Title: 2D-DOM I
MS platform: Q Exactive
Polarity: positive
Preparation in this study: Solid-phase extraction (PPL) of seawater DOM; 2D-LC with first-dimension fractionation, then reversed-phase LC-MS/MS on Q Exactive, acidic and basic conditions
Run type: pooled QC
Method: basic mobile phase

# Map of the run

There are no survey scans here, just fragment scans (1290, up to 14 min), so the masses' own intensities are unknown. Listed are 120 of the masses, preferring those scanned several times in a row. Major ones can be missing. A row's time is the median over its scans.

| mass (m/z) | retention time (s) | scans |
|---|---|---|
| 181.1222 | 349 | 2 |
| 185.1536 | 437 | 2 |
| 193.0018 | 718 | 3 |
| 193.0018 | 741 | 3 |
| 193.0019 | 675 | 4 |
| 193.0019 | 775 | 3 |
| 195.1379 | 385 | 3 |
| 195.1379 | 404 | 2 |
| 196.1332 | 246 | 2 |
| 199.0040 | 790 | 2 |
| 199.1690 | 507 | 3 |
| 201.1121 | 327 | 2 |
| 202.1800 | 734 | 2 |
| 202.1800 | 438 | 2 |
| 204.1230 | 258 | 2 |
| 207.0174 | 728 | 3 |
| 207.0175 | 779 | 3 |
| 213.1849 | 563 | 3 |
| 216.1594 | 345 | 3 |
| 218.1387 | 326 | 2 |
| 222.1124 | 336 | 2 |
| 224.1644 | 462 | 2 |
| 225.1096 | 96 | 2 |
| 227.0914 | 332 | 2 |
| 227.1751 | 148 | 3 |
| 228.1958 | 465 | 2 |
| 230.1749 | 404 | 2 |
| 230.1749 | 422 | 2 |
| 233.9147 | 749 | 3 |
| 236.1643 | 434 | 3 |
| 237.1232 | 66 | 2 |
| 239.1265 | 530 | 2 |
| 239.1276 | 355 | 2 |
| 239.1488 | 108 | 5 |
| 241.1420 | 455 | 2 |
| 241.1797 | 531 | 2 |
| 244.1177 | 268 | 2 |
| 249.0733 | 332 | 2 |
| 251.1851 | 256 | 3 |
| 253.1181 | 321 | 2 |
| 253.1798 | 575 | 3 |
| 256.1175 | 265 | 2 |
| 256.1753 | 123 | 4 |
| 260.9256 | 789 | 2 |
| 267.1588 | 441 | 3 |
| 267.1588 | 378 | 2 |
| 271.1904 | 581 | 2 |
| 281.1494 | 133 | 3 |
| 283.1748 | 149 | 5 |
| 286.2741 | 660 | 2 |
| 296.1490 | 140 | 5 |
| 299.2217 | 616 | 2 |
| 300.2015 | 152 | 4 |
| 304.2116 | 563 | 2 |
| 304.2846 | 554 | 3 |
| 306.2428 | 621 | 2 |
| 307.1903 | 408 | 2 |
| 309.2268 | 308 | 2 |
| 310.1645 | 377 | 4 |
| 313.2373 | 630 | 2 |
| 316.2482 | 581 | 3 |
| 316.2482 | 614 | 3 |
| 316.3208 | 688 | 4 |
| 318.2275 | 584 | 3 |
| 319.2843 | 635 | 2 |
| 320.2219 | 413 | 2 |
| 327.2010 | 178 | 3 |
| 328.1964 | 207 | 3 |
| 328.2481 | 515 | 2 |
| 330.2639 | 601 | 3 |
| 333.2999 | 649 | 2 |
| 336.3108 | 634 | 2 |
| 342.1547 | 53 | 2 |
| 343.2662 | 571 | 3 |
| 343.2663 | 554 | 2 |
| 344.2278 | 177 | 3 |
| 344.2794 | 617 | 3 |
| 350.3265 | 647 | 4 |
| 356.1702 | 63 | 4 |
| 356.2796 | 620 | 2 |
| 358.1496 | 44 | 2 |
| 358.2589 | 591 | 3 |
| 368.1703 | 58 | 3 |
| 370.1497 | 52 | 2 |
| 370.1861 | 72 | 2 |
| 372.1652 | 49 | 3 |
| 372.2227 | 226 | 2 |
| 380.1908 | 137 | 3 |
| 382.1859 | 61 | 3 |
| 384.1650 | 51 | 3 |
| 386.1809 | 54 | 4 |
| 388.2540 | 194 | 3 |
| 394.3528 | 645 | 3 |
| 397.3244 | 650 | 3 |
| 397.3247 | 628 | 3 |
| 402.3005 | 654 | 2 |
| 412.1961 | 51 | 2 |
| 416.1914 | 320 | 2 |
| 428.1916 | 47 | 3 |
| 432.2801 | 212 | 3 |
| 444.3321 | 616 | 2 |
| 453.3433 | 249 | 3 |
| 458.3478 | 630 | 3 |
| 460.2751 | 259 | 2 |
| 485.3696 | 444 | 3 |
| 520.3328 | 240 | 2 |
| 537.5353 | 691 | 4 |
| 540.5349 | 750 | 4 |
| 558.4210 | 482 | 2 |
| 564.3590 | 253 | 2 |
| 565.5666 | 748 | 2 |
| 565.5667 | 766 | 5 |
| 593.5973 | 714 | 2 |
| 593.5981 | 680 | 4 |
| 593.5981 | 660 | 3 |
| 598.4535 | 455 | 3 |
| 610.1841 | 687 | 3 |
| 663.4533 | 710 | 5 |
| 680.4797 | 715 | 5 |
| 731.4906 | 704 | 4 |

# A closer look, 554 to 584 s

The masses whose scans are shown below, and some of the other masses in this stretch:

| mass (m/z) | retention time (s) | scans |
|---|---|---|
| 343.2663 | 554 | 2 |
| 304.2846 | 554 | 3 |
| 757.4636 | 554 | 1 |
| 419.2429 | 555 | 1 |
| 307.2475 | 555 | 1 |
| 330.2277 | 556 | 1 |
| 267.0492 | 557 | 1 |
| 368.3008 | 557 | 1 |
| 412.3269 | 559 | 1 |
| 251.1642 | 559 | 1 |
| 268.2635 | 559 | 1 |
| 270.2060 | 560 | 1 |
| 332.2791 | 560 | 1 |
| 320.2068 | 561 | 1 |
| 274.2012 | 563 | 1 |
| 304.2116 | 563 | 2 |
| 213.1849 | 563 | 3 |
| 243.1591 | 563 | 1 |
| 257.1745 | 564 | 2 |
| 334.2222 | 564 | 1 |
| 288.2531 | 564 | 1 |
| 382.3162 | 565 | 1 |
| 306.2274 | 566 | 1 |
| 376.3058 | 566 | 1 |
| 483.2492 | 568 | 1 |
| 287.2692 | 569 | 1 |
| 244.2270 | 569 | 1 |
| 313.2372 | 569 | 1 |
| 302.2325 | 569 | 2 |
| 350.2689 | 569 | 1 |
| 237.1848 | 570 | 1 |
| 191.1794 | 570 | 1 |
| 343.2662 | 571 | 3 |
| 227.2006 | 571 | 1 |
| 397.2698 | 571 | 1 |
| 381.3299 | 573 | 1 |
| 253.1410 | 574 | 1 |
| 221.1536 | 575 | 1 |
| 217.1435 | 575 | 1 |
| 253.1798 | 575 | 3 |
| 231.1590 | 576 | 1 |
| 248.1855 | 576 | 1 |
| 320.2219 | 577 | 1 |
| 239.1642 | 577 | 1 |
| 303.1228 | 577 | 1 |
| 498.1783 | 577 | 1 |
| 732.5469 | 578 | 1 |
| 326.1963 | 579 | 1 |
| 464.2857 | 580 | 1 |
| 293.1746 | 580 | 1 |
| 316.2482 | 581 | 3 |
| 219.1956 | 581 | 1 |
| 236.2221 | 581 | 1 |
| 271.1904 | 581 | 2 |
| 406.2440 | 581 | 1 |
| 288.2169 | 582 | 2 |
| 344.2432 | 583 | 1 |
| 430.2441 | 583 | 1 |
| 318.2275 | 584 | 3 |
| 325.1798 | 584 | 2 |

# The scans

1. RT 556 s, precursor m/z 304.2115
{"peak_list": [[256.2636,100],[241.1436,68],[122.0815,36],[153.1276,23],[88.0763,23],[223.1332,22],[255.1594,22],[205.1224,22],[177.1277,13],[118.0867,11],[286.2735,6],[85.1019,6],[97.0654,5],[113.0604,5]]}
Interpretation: Best ion formula, uncertain: C15H30NO5+.
Assigned peaks: m/z 85.1019 C6H13+; m/z 97.0654 C6H9O+; m/z 113.0604 C6H9O2+ (loss of C9H21NO3); m/z 153.1276 C10H17O+ (loss of C5H13NO4); m/z 177.1277 C12H17O+; m/z 205.1224 C13H17O2+; m/z 223.1332 C13H19O3+; m/z 241.1436 C13H21O4+; m/z 255.1594 C14H23O4+

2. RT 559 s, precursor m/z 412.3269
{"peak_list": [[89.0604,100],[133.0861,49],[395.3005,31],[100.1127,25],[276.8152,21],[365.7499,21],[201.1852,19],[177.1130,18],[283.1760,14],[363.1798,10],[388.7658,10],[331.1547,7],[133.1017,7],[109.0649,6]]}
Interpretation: Best ion formula, uncertain: C20H46NO7+.
Assigned peaks: m/z 89.0604 C4H9O2+; m/z 109.0649 C7H9O+; m/z 133.0861 C6H13O3+; m/z 133.1017 C10H13+; m/z 177.1130 C8H17O4+; m/z 201.1852 C12H25O2+; m/z 283.1760 C12H27O7+ (loss of C8H19N); m/z 395.3005 C20H43O7+ (loss of NH3)

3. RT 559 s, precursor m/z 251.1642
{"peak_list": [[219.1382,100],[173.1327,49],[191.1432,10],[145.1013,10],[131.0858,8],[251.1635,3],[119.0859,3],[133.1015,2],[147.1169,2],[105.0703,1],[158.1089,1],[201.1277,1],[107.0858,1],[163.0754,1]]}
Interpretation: Ion formula C15H23O3+; adduct and structure open.
Assigned peaks: m/z 131.0858 C10H11+ (loss of C5H12O3); m/z 145.1013 C11H13+ (loss of C4H10O3); m/z 173.1327 C13H17+ (loss of C2H6O3); m/z 191.1432 C13H19O+ (loss of C2H4O2); m/z 219.1382 C14H19O2+ (loss of CH4O); m/z 251.1635 precursor

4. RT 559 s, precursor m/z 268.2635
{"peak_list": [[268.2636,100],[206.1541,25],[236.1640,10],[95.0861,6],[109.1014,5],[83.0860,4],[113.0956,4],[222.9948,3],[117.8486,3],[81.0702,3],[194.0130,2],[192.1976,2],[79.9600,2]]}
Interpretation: Fragments with one fitting formula: 109.1014 C8H13+, 95.0861 C7H11+, 83.0860 C6H11+, 81.0702 C6H9+. No confident formula. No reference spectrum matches.

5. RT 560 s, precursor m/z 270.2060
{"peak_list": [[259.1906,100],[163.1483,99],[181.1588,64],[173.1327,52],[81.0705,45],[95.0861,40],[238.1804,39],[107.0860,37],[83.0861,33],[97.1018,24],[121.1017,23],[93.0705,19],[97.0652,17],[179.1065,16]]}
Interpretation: Ion formula C15H28NO3+; adduct and structure open.
Assigned peaks: m/z 81.0705 C6H9+ (loss of C9H19NO3); m/z 83.0861 C6H11+ (loss of C9H17NO3); m/z 93.0705 C7H9+ (loss of C8H19NO3); m/z 95.0861 C7H11+ (loss of C8H17NO3); m/z 97.0652 C6H9O+ (loss of C9H19NO2); m/z 97.1018 C7H13+ (loss of C8H15NO3); m/z 107.0860 C8H11+ (loss of C7H17NO3); m/z 121.1017 C9H13+ (loss of C6H15NO3); m/z 163.1483 C12H19+ (loss of C3H9NO3); m/z 173.1327 C13H17+; m/z 181.1588 C12H21O+ (loss of C3H7NO2); m/z 238.1804 C14H24NO2+ (loss of CH4O)

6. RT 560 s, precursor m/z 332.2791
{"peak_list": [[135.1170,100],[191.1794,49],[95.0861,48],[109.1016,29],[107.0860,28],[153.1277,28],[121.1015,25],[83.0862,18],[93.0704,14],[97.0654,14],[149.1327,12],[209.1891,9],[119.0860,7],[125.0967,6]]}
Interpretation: Likely formula C18H34O4 ([M+NH4]+, ion C18H38NO4+).
Candidates for C18H34O4 [M+NH4]+, with the chance of each: CC(C)CC(C)(C#CC(C)(CC(C)C)OCCO)OCCO 0.29; something else 0.71
Assigned peaks: m/z 83.0862 C6H11+; m/z 93.0704 C7H9+; m/z 95.0861 C7H11+; m/z 97.0654 C6H9O+; m/z 107.0860 C8H11+; m/z 109.1016 C8H13+; m/z 119.0860 C9H11+; m/z 121.1015 C9H13+; m/z 125.0967 C8H13O+; m/z 135.1170 C10H15+; m/z 149.1327 C11H17+; m/z 153.1277 C10H17O+

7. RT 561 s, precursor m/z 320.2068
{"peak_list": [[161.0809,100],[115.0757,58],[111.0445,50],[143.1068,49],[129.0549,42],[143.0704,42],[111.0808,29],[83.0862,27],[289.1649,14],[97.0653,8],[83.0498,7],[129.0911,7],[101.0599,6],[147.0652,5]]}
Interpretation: Ion formula C15H30NO6+; adduct and structure open.
Assigned peaks: m/z 83.0498 C5H7O+; m/z 83.0862 C6H11+; m/z 97.0653 C6H9O+; m/z 101.0599 C5H9O2+; m/z 111.0445 C6H7O2+; m/z 111.0808 C7H11O+; m/z 115.0757 C6H11O2+; m/z 129.0549 C6H9O3+ (loss of C9H21NO3); m/z 129.0911 C7H13O2+ (loss of C8H17NO4); m/z 143.0704 C7H11O3+ (loss of C8H19NO3); m/z 143.1068 C8H15O2+ (loss of C7H15NO4); m/z 147.0652 C6H11O4+ (loss of C9H19NO2); m/z 161.0809 C7H13O4+ (loss of C8H17NO2); m/z 289.1649 C14H25O6+ (loss of CH5N)

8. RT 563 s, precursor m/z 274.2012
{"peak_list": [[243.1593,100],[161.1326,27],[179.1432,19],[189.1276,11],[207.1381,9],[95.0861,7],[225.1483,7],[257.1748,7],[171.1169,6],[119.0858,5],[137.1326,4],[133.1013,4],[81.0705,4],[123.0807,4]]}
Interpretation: Ion formula C14H28NO4+; adduct and structure open.
Assigned peaks: m/z 81.0705 C6H9+ (loss of C8H19NO4); m/z 95.0861 C7H11+ (loss of C7H17NO4); m/z 119.0858 C9H11+; m/z 133.1013 C10H13+; m/z 137.1326 C10H17+ (loss of C4H11NO4); m/z 161.1326 C12H17+; m/z 171.1169 C13H15+; m/z 179.1432 C12H19O+; m/z 189.1276 C13H17O+; m/z 207.1381 C13H19O2+; m/z 225.1483 C13H21O3+; m/z 243.1593 C13H23O4+ (loss of CH5N); m/z 257.1748 C14H25O4+ (loss of NH3)

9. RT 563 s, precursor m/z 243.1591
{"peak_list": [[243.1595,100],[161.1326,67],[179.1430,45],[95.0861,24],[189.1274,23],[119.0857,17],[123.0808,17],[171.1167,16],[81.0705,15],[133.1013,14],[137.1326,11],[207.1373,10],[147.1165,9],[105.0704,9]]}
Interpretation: Ion formula C13H23O4+; adduct and structure open. Likely class: Fatty Acyls.
Assigned peaks: m/z 81.0705 C6H9+ (loss of C7H14O4); m/z 95.0861 C7H11+ (loss of C6H12O4); m/z 105.0704 C8H9+; m/z 119.0857 C9H11+; m/z 123.0808 C8H11O+ (loss of C5H12O3); m/z 133.1013 C10H13+; m/z 137.1326 C10H17+ (loss of C3H6O4); m/z 147.1165 C11H15+; m/z 161.1326 C12H17+; m/z 171.1167 C13H15+; m/z 179.1430 C12H19O+ (loss of CH2O2 + H2O); m/z 189.1274 C13H17O+ (loss of 3 H2O); m/z 243.1595 precursor

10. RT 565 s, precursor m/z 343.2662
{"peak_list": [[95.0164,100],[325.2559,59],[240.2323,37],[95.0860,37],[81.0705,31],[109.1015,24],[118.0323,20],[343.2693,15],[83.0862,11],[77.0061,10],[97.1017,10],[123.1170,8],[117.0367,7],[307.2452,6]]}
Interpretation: Likely formula C20H38O2S ([M+H]+, ion C20H39O2S+).
Candidates for C20H38O2S [M+H]+, with the chance of each: CCCCCC=CCC=CCCCCCCCCS(=O)CCO (in silico) 0.18; something else 0.82
Assigned peaks: m/z 77.0061 C2H5OS+; m/z 81.0705 C6H9+; m/z 83.0862 C6H11+; m/z 95.0164 C2H7O2S+; m/z 95.0860 C7H11+; m/z 97.1017 C7H13+; m/z 109.1015 C8H13+; m/z 117.0367 C5H9OS+; m/z 123.1170 C9H15+; m/z 307.2452 C20H35S+ (loss of 2 H2O); m/z 325.2559 C20H37OS+ (loss of H2O); m/z 343.2693 precursor

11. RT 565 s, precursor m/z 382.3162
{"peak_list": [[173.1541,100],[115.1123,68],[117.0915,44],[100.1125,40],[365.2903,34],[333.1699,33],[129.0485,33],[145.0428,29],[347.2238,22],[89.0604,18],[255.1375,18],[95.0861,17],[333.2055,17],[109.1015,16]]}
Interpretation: Best ion formula, uncertain: C19H44NO6+.
Assigned peaks: m/z 89.0604 C4H9O2+; m/z 95.0861 C7H11+; m/z 100.1125 C6H14N+; m/z 109.1015 C8H13+; m/z 115.1123 C7H15O+; m/z 117.0915 C6H13O2+; m/z 173.1541 C10H21O2+; m/z 365.2903 C19H41O6+ (loss of NH3)

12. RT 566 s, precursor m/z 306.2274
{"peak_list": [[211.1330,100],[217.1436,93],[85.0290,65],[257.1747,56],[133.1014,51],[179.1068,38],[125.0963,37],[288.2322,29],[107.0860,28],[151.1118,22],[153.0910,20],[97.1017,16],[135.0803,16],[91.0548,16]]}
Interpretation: Best ion formula, uncertain: C15H32NO5+.
Assigned peaks: m/z 85.0290 C4H5O2+; m/z 91.0548 C7H7+; m/z 97.1017 C7H13+; m/z 107.0860 C8H11+; m/z 125.0963 C8H13O+; m/z 133.1014 C10H13+; m/z 135.0803 C9H11O+; m/z 151.1118 C10H15O+; m/z 153.0910 C9H13O2+; m/z 211.1330 C12H19O3+; m/z 217.1436 C11H21O4+ (loss of C4H11NO); m/z 257.1747 C14H25O4+

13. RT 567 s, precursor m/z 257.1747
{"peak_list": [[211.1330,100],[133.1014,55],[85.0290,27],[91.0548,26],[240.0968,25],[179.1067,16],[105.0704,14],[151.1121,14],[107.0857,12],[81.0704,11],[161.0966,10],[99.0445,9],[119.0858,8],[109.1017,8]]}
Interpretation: Likely formula C14H24O4 ([M+H]+, ion C14H25O4+).
Assigned peaks: m/z 81.0704 C6H9+ (loss of C8H16O4); m/z 85.0290 C4H5O2+ (loss of C10H20O2); m/z 91.0548 C7H7+; m/z 99.0445 C5H7O2+ (loss of C9H18O2); m/z 105.0704 C8H9+; m/z 107.0857 C8H11+ (loss of C6H14O4); m/z 109.1017 C8H13+ (loss of C6H12O4); m/z 119.0858 C9H11+; m/z 133.1014 C10H13+; m/z 151.1121 C10H15O+ (loss of C4H10O3); m/z 161.0966 C11H13O+; m/z 179.1067 C11H15O2+; m/z 211.1330 C12H19O3+ (loss of C2H6O)

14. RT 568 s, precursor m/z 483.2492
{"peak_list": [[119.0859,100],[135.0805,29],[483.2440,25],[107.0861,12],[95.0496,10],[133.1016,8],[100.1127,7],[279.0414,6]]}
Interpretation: Ranked ion formulas (unconfirmed): C27H35N2O6+, score 0.81. Top candidate: [M+H]+ of C27H34N2O6. If C27H35N2O6+: fragments: 135.0805 C9H11O+, 133.1016 C10H13+, 119.0859 C9H11+, 107.0861 C8H11+, 100.1127 C6H14N+, 95.0496 C6H7O+. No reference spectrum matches.

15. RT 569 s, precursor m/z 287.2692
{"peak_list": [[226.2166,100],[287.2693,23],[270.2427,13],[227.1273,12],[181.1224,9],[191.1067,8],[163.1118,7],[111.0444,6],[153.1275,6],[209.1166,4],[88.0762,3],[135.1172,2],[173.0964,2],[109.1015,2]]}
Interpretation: Likely formula C16H34N2O2 ([M+H]+, ion C16H35N2O2+).
Assigned peaks: m/z 111.0444 C6H7O2+; m/z 153.1275 C10H17O+; m/z 226.2166 C14H28NO+ (loss of C2H7NO); m/z 270.2427 C16H32NO2+ (loss of NH3); m/z 287.2693 precursor

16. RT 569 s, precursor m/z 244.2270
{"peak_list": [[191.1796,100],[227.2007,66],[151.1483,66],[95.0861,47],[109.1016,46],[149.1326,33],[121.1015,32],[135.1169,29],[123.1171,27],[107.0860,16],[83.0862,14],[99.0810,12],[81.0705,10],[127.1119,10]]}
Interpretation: Ion formula C14H30NO2+; adduct and structure open.
Assigned peaks: m/z 81.0705 C6H9+; m/z 83.0862 C6H11+ (loss of C8H19NO2); m/z 95.0861 C7H11+; m/z 99.0810 C6H11O+ (loss of C8H19NO); m/z 107.0860 C8H11+; m/z 109.1016 C8H13+; m/z 121.1015 C9H13+; m/z 123.1171 C9H15+; m/z 127.1119 C8H15O+ (loss of C6H15NO); m/z 149.1326 C11H17+; m/z 151.1483 C11H19+; m/z 191.1796 C14H23+ (loss of 2 H2O + NH3); m/z 227.2007 C14H27O2+ (loss of NH3)

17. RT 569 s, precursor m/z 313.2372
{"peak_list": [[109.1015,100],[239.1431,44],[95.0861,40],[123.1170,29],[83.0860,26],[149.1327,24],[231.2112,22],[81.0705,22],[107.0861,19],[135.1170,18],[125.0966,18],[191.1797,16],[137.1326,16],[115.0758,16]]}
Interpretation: Ion formula C18H33O4+; adduct and structure open.
Assigned peaks: m/z 81.0705 C6H9+; m/z 83.0860 C6H11+; m/z 95.0861 C7H11+; m/z 107.0861 C8H11+; m/z 109.1015 C8H13+; m/z 115.0758 C6H11O2+ (loss of C12H22O2); m/z 123.1170 C9H15+ (loss of C9H18O4); m/z 125.0966 C8H13O+ (loss of C10H20O3); m/z 135.1170 C10H15+ (loss of C8H18O4); m/z 137.1326 C10H17+ (loss of C8H16O4); m/z 149.1327 C11H17+ (loss of C7H16O4); m/z 191.1797 C14H23+ (loss of C4H10O4); m/z 231.2112 C17H27+

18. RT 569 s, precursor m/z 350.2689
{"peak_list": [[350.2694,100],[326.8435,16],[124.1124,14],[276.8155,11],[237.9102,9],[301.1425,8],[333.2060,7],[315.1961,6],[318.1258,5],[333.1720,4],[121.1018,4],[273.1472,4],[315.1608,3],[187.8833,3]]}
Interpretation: Best ion formula, uncertain: C21H36NO3+.

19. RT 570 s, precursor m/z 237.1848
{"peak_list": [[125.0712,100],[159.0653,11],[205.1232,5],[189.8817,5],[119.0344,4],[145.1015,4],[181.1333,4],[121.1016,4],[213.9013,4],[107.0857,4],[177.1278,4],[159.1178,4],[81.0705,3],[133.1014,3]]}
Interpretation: Best ion formula, uncertain: C15H25O2+. Some main peaks are unassigned, so the spectrum may be mixed.

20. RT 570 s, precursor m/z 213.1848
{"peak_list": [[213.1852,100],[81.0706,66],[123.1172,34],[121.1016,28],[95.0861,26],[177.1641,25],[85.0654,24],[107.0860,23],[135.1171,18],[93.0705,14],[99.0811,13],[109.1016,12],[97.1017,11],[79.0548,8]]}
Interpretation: Likely formula C13H24O2 ([M+H]+, ion C13H25O2+).
Assigned peaks: m/z 79.0548 C6H7+; m/z 81.0706 C6H9+ (loss of C7H16O2); m/z 85.0654 C5H9O+ (loss of C8H16O); m/z 93.0705 C7H9+; m/z 95.0861 C7H11+ (loss of C6H14O2); m/z 97.1017 C7H13+ (loss of C6H12O2); m/z 99.0811 C6H11O+ (loss of C7H14O); m/z 107.0860 C8H11+; m/z 109.1016 C8H13+ (loss of C5H12O2); m/z 123.1172 C9H15+ (loss of C4H10O2); m/z 135.1171 C10H15+; m/z 177.1641 C13H21+ (loss of 2 H2O); m/z 213.1852 precursor

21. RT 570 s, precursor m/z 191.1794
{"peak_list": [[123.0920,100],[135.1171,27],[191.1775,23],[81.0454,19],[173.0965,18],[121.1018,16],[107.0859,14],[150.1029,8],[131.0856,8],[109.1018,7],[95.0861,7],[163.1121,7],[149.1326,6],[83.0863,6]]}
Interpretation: Best ion formula, uncertain: C14H23+.

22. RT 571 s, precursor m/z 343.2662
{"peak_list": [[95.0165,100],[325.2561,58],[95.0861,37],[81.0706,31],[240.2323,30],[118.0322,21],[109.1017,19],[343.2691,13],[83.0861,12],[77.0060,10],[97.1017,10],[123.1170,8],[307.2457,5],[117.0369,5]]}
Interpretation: Likely formula C20H38O2S ([M+H]+, ion C20H39O2S+).
Candidates for C20H38O2S [M+H]+, with the chance of each: CCCCCC=CCC=CCCCCCCCCS(=O)CCO (in silico) 0.18; something else 0.82
Assigned peaks: m/z 77.0060 C2H5OS+; m/z 81.0706 C6H9+; m/z 83.0861 C6H11+; m/z 95.0165 C2H7O2S+; m/z 95.0861 C7H11+; m/z 97.1017 C7H13+; m/z 109.1017 C8H13+; m/z 117.0369 C5H9OS+; m/z 123.1170 C9H15+; m/z 307.2457 C20H35S+ (loss of 2 H2O); m/z 325.2561 C20H37OS+ (loss of H2O); m/z 343.2691 precursor

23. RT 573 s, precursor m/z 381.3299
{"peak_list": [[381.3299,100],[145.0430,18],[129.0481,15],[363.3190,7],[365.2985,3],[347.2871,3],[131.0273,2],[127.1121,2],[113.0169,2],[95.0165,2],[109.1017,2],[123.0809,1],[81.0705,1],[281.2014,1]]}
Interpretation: Fragments with one fitting formula: 127.1121 C8H15O+, 123.0809 C8H11O+, 109.1017 C8H13+, 81.0705 C6H9+. No confident formula. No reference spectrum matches.

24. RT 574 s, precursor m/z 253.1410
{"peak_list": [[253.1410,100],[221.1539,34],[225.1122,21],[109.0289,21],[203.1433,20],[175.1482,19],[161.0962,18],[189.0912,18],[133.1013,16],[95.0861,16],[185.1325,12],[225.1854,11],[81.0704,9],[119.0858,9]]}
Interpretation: Best ion formula, uncertain: C12H22NaO4+.
Assigned peaks: m/z 81.0704 C6H9+ (loss of C6H13NaO4); m/z 95.0861 C7H11+ (loss of C5H11NaO4); m/z 109.0289 C6H5O2+; m/z 119.0858 C9H11+; m/z 133.1013 C10H13+; m/z 161.0962 C11H13O+; m/z 253.1410 precursor

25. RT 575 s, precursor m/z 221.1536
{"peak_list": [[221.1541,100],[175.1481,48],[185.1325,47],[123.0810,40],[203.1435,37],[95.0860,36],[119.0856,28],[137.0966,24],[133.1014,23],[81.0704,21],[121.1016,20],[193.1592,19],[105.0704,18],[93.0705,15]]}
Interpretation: Ion formula C14H21O2+; adduct and structure open.
Assigned peaks: m/z 81.0704 C6H9+ (loss of C8H12O2); m/z 93.0705 C7H9+ (loss of C7H12O2); m/z 95.0860 C7H11+ (loss of C7H10O2); m/z 105.0704 C8H9+ (loss of C6H12O2); m/z 119.0856 C9H11+ (loss of C5H10O2); m/z 121.1016 C9H13+ (loss of C5H8O2); m/z 123.0810 C8H11O+ (loss of C6H10O); m/z 133.1014 C10H13+ (loss of C4H8O2); m/z 137.0966 C9H13O+ (loss of C5H8O); m/z 175.1481 C13H19+ (loss of CH2O2); m/z 185.1325 C14H17+ (loss of 2 H2O); m/z 193.1592 C13H21O+ (loss of CO); m/z 203.1435 C14H19O+ (loss of H2O); m/z 221.1541 precursor

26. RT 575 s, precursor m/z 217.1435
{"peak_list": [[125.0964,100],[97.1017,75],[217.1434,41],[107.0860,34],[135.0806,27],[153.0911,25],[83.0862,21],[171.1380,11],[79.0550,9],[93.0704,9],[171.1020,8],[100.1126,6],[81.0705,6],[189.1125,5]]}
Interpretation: Ion formula C11H21O4+; adduct and structure open. May be an in-source fragment.
Assigned peaks: m/z 79.0550 C6H7+; m/z 81.0705 C6H9+ (loss of C5H12O4); m/z 83.0862 C6H11+ (loss of C5H10O4); m/z 93.0704 C7H9+; m/z 97.1017 C7H13+ (loss of C4H8O4); m/z 107.0860 C8H11+; m/z 125.0964 C8H13O+ (loss of C3H8O3); m/z 135.0806 C9H11O+; m/z 153.0911 C9H13O2+; m/z 171.1020 C9H15O3+ (loss of C2H6O); m/z 171.1380 C10H19O2+ (loss of CH2O2); m/z 189.1125 C9H17O4+ (loss of C2H4); m/z 217.1434 precursor

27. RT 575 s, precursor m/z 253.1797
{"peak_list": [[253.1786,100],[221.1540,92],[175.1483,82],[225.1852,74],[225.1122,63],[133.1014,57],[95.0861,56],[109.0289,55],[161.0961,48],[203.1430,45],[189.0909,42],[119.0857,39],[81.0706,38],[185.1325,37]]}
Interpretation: Ion formula C15H25O3+; adduct and structure open.
Assigned peaks: m/z 81.0706 C6H9+ (loss of C9H16O3); m/z 95.0861 C7H11+ (loss of C8H14O3); m/z 109.0289 C6H5O2+ (loss of C9H20O); m/z 119.0857 C9H11+ (loss of C6H14O3); m/z 133.1014 C10H13+ (loss of C5H12O3); m/z 175.1483 C13H19+ (loss of C2H6O3); m/z 185.1325 C14H17+; m/z 203.1430 C14H19O+; m/z 221.1540 C14H21O2+ (loss of CH4O); m/z 225.1852 C14H25O2+ (loss of CO); m/z 253.1786 precursor

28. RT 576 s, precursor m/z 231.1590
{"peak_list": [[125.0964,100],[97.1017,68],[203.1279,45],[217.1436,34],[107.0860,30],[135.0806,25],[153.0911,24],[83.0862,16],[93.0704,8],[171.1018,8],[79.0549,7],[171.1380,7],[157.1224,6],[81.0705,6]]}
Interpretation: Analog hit: Azelaic acid | O=C(O)CCCCCCCC(=O)O | [M+H]+ | delta +42.0470 | +C3H6. That gives C12H22O4 ([M+H]+). The formula is firmer than the structure.
Assigned peaks: m/z 79.0549 C6H7+; m/z 81.0705 C6H9+ (loss of C6H14O4); m/z 83.0862 C6H11+ (loss of C6H12O4); m/z 93.0704 C7H9+; m/z 97.1017 C7H13+ (loss of C5H10O4); m/z 107.0860 C8H11+; m/z 125.0964 C8H13O+ (loss of C4H10O3); m/z 135.0806 C9H11O+; m/z 153.0911 C9H13O2+; m/z 171.1018 C9H15O3+ (loss of C3H8O)

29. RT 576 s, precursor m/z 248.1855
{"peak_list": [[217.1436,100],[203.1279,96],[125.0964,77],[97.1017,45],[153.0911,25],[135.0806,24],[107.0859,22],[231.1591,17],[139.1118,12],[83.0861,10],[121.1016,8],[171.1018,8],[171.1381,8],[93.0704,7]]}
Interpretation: Comes out with scan 28, and the two masses fit one molecule, C12H22O4, as [M+H]+ there and [M+NH4]+ here. Tentatively 9-O-ethyl 1-O-methyl nonanedioate, CCOC(=O)CCCCCCCC(=O)OC or a related isomer (C12H22O4, [M+NH4]+). Likely class: Fatty Acyls.
Candidates for C12H22O4 [M+NH4]+, with the chance of each: 9-O-ethyl 1-O-methyl nonanedioate, CCOC(=O)CCCCCCCC(=O)OC 0.22; 10-ethoxy-10-oxodecanoic acid, CCOC(=O)CCCCCCCCC(=O)O 0.05; something else 0.73
Assigned peaks: m/z 83.0861 C6H11+ (loss of C6H15NO4); m/z 93.0704 C7H9+; m/z 97.1017 C7H13+ (loss of C5H13NO4); m/z 107.0859 C8H11+; m/z 121.1016 C9H13+; m/z 125.0964 C8H13O+; m/z 135.0806 C9H11O+; m/z 139.1118 C9H15O+; m/z 153.0911 C9H13O2+; m/z 171.1018 C9H15O3+; m/z 171.1381 C10H19O2+ (loss of C2H7NO2); m/z 203.1279 C10H19O4+ (loss of C2H7N); m/z 217.1436 C11H21O4+ (loss of CH5N); m/z 231.1591 C12H23O4+ (loss of NH3)

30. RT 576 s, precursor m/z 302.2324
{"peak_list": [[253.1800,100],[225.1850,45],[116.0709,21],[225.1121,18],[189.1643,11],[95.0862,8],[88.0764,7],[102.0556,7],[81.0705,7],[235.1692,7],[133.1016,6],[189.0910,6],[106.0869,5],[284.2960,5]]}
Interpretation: Ion formula C16H32NO4+; adduct and structure open.
Assigned peaks: m/z 81.0705 C6H9+; m/z 95.0862 C7H11+; m/z 133.1016 C10H13+; m/z 189.1643 C14H21+; m/z 225.1850 C14H25O2+ (loss of C2H7NO2); m/z 235.1692 C15H23O2+; m/z 253.1800 C15H25O3+

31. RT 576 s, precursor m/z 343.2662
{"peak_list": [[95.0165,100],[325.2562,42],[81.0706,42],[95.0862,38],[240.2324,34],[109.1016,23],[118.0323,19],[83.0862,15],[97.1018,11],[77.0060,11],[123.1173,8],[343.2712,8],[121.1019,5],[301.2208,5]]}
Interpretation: Likely formula C20H38O2S ([M+H]+, ion C20H39O2S+).
Candidates for C20H38O2S [M+H]+, with the chance of each: CCCCCC=CCC=CCCCCCCCCS(=O)CCO (in silico) 0.18; something else 0.82
Assigned peaks: m/z 77.0060 C2H5OS+; m/z 81.0706 C6H9+; m/z 83.0862 C6H11+; m/z 95.0165 C2H7O2S+; m/z 95.0862 C7H11+; m/z 97.1018 C7H13+; m/z 109.1016 C8H13+; m/z 121.1019 C9H13+; m/z 123.1173 C9H15+; m/z 301.2208 C17H33O2S+ (loss of C3H6); m/z 325.2562 C20H37OS+ (loss of H2O); m/z 343.2712 precursor

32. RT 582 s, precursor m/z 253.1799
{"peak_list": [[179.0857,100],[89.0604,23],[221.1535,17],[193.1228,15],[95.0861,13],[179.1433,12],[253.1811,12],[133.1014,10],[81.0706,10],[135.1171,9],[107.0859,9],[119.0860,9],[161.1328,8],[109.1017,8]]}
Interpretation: Likely formula C15H24O3 ([M+H]+, ion C15H25O3+).

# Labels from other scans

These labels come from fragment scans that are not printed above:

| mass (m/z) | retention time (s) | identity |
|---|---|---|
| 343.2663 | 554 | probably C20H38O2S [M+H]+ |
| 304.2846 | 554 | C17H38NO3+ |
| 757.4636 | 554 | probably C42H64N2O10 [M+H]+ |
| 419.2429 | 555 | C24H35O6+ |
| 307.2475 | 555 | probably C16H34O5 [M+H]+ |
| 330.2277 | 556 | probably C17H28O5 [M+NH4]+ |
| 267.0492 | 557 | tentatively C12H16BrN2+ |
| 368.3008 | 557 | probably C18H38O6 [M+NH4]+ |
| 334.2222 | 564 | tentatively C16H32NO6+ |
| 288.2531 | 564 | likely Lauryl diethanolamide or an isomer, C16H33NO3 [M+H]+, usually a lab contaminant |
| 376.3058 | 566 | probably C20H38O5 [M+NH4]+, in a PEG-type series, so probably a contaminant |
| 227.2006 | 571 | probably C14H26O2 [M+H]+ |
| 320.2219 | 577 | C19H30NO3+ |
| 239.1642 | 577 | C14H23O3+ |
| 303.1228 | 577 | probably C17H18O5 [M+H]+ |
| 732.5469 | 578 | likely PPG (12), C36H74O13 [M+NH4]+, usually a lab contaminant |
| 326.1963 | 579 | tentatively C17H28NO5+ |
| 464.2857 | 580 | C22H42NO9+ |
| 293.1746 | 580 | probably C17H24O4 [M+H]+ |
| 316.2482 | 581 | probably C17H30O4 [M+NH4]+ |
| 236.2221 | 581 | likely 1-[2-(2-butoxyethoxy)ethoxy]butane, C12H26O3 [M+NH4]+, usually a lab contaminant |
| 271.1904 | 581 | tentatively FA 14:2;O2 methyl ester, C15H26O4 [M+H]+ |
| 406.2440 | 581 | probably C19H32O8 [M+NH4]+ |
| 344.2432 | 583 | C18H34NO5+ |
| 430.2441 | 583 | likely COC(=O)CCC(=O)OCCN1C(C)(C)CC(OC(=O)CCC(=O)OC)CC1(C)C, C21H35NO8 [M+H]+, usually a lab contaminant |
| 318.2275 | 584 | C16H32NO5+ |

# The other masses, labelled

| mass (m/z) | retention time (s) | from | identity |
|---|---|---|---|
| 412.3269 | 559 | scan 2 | tentatively C20H46NO7+ |
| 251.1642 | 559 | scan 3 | C15H23O3+ |
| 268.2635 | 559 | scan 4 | not assigned |
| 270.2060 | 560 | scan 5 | C15H28NO3+ |
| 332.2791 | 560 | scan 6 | probably C18H34O4 [M+NH4]+, in a PEG-type series, so probably a contaminant |
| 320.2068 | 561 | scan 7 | C15H30NO6+ |
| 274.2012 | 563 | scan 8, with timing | probably [M+NH4]+ of the molecule that gives 257.1745 (C14H24O4) |
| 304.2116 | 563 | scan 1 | tentatively C15H30NO5+ |
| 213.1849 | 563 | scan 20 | probably C13H24O2 [M+H]+ |
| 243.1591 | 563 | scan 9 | C13H23O4+ |
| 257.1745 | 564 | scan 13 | probably C14H24O4 [M+H]+ |
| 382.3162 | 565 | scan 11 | tentatively C19H44NO6+ |
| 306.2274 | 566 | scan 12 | tentatively C15H32NO5+ |
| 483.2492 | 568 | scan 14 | not assigned |
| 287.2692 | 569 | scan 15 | probably C16H34N2O2 [M+H]+ |
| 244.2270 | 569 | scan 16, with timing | probably [M+NH4]+ of the molecule that gives 227.2006 (C14H26O2) |
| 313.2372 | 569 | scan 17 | C18H33O4+ |
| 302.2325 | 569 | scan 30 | C16H32NO4+ |
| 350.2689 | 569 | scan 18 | tentatively C21H36NO3+ |
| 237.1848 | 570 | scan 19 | tentatively C15H25O2+ (the spectrum may be mixed) |
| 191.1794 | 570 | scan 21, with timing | probably [M+H-2H2O]+ of the molecule that gives 227.2006 (C14H26O2) |
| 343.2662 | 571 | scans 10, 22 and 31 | probably C20H38O2S [M+H]+ |
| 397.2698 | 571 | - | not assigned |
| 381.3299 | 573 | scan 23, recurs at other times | not assigned (perhaps background, or a peak's tail) |
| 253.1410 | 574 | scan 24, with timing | probably [M+Na]+ of the molecule that gives 248.1855 (tentatively 9-O-ethyl 1-O-methyl nonanedioate or an isomer) |
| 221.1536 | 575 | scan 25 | C14H21O2+ |
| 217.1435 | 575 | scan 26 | C11H21O4+ |
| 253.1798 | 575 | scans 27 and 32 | probably C15H24O3 [M+H]+ |
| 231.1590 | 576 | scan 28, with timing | probably [M+H]+ of the molecule that gives 248.1855 (tentatively 9-O-ethyl 1-O-methyl nonanedioate or an isomer) |
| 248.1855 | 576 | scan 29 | tentatively 9-O-ethyl 1-O-methyl nonanedioate or an isomer, C12H22O4 [M+NH4]+ |
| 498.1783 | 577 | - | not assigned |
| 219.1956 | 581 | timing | probably [M+H]+ of the molecule that gives 236.2221 (likely 1-[2-(2-butoxyethoxy)ethoxy]butane), usually a lab contaminant |
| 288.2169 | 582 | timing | probably [M+NH4]+ of the molecule that gives 271.1904 (tentatively FA 14:2;O2 methyl ester) |
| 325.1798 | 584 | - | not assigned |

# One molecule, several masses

- At 564 s, 2 masses probably come from one molecule, C14H24O4: 257.1745 [M+H]+ and 274.2012 [M+NH4]+.
- At 571 s, 3 masses probably come from one molecule, C14H26O2: 227.2006 [M+H]+, 244.2270 [M+NH4]+ and 191.1794 [M+H-2H2O]+.
- At 576 s, 3 masses probably come from one molecule, tentatively 9-O-ethyl 1-O-methyl nonanedioate or an isomer (C12H22O4): 248.1855 [M+NH4]+, 231.1590 [M+H]+ and 253.1410 [M+Na]+.
- At 581 s, 2 masses probably come from one molecule, likely 1-[2-(2-butoxyethoxy)ethoxy]butane (C12H26O3), usually a lab contaminant: 236.2221 [M+NH4]+ and 219.1956 [M+H]+.
- At 581 s, 2 masses probably come from one molecule, tentatively FA 14:2;O2 methyl ester (C15H26O4): 271.1904 [M+H]+ and 288.2169 [M+NH4]+.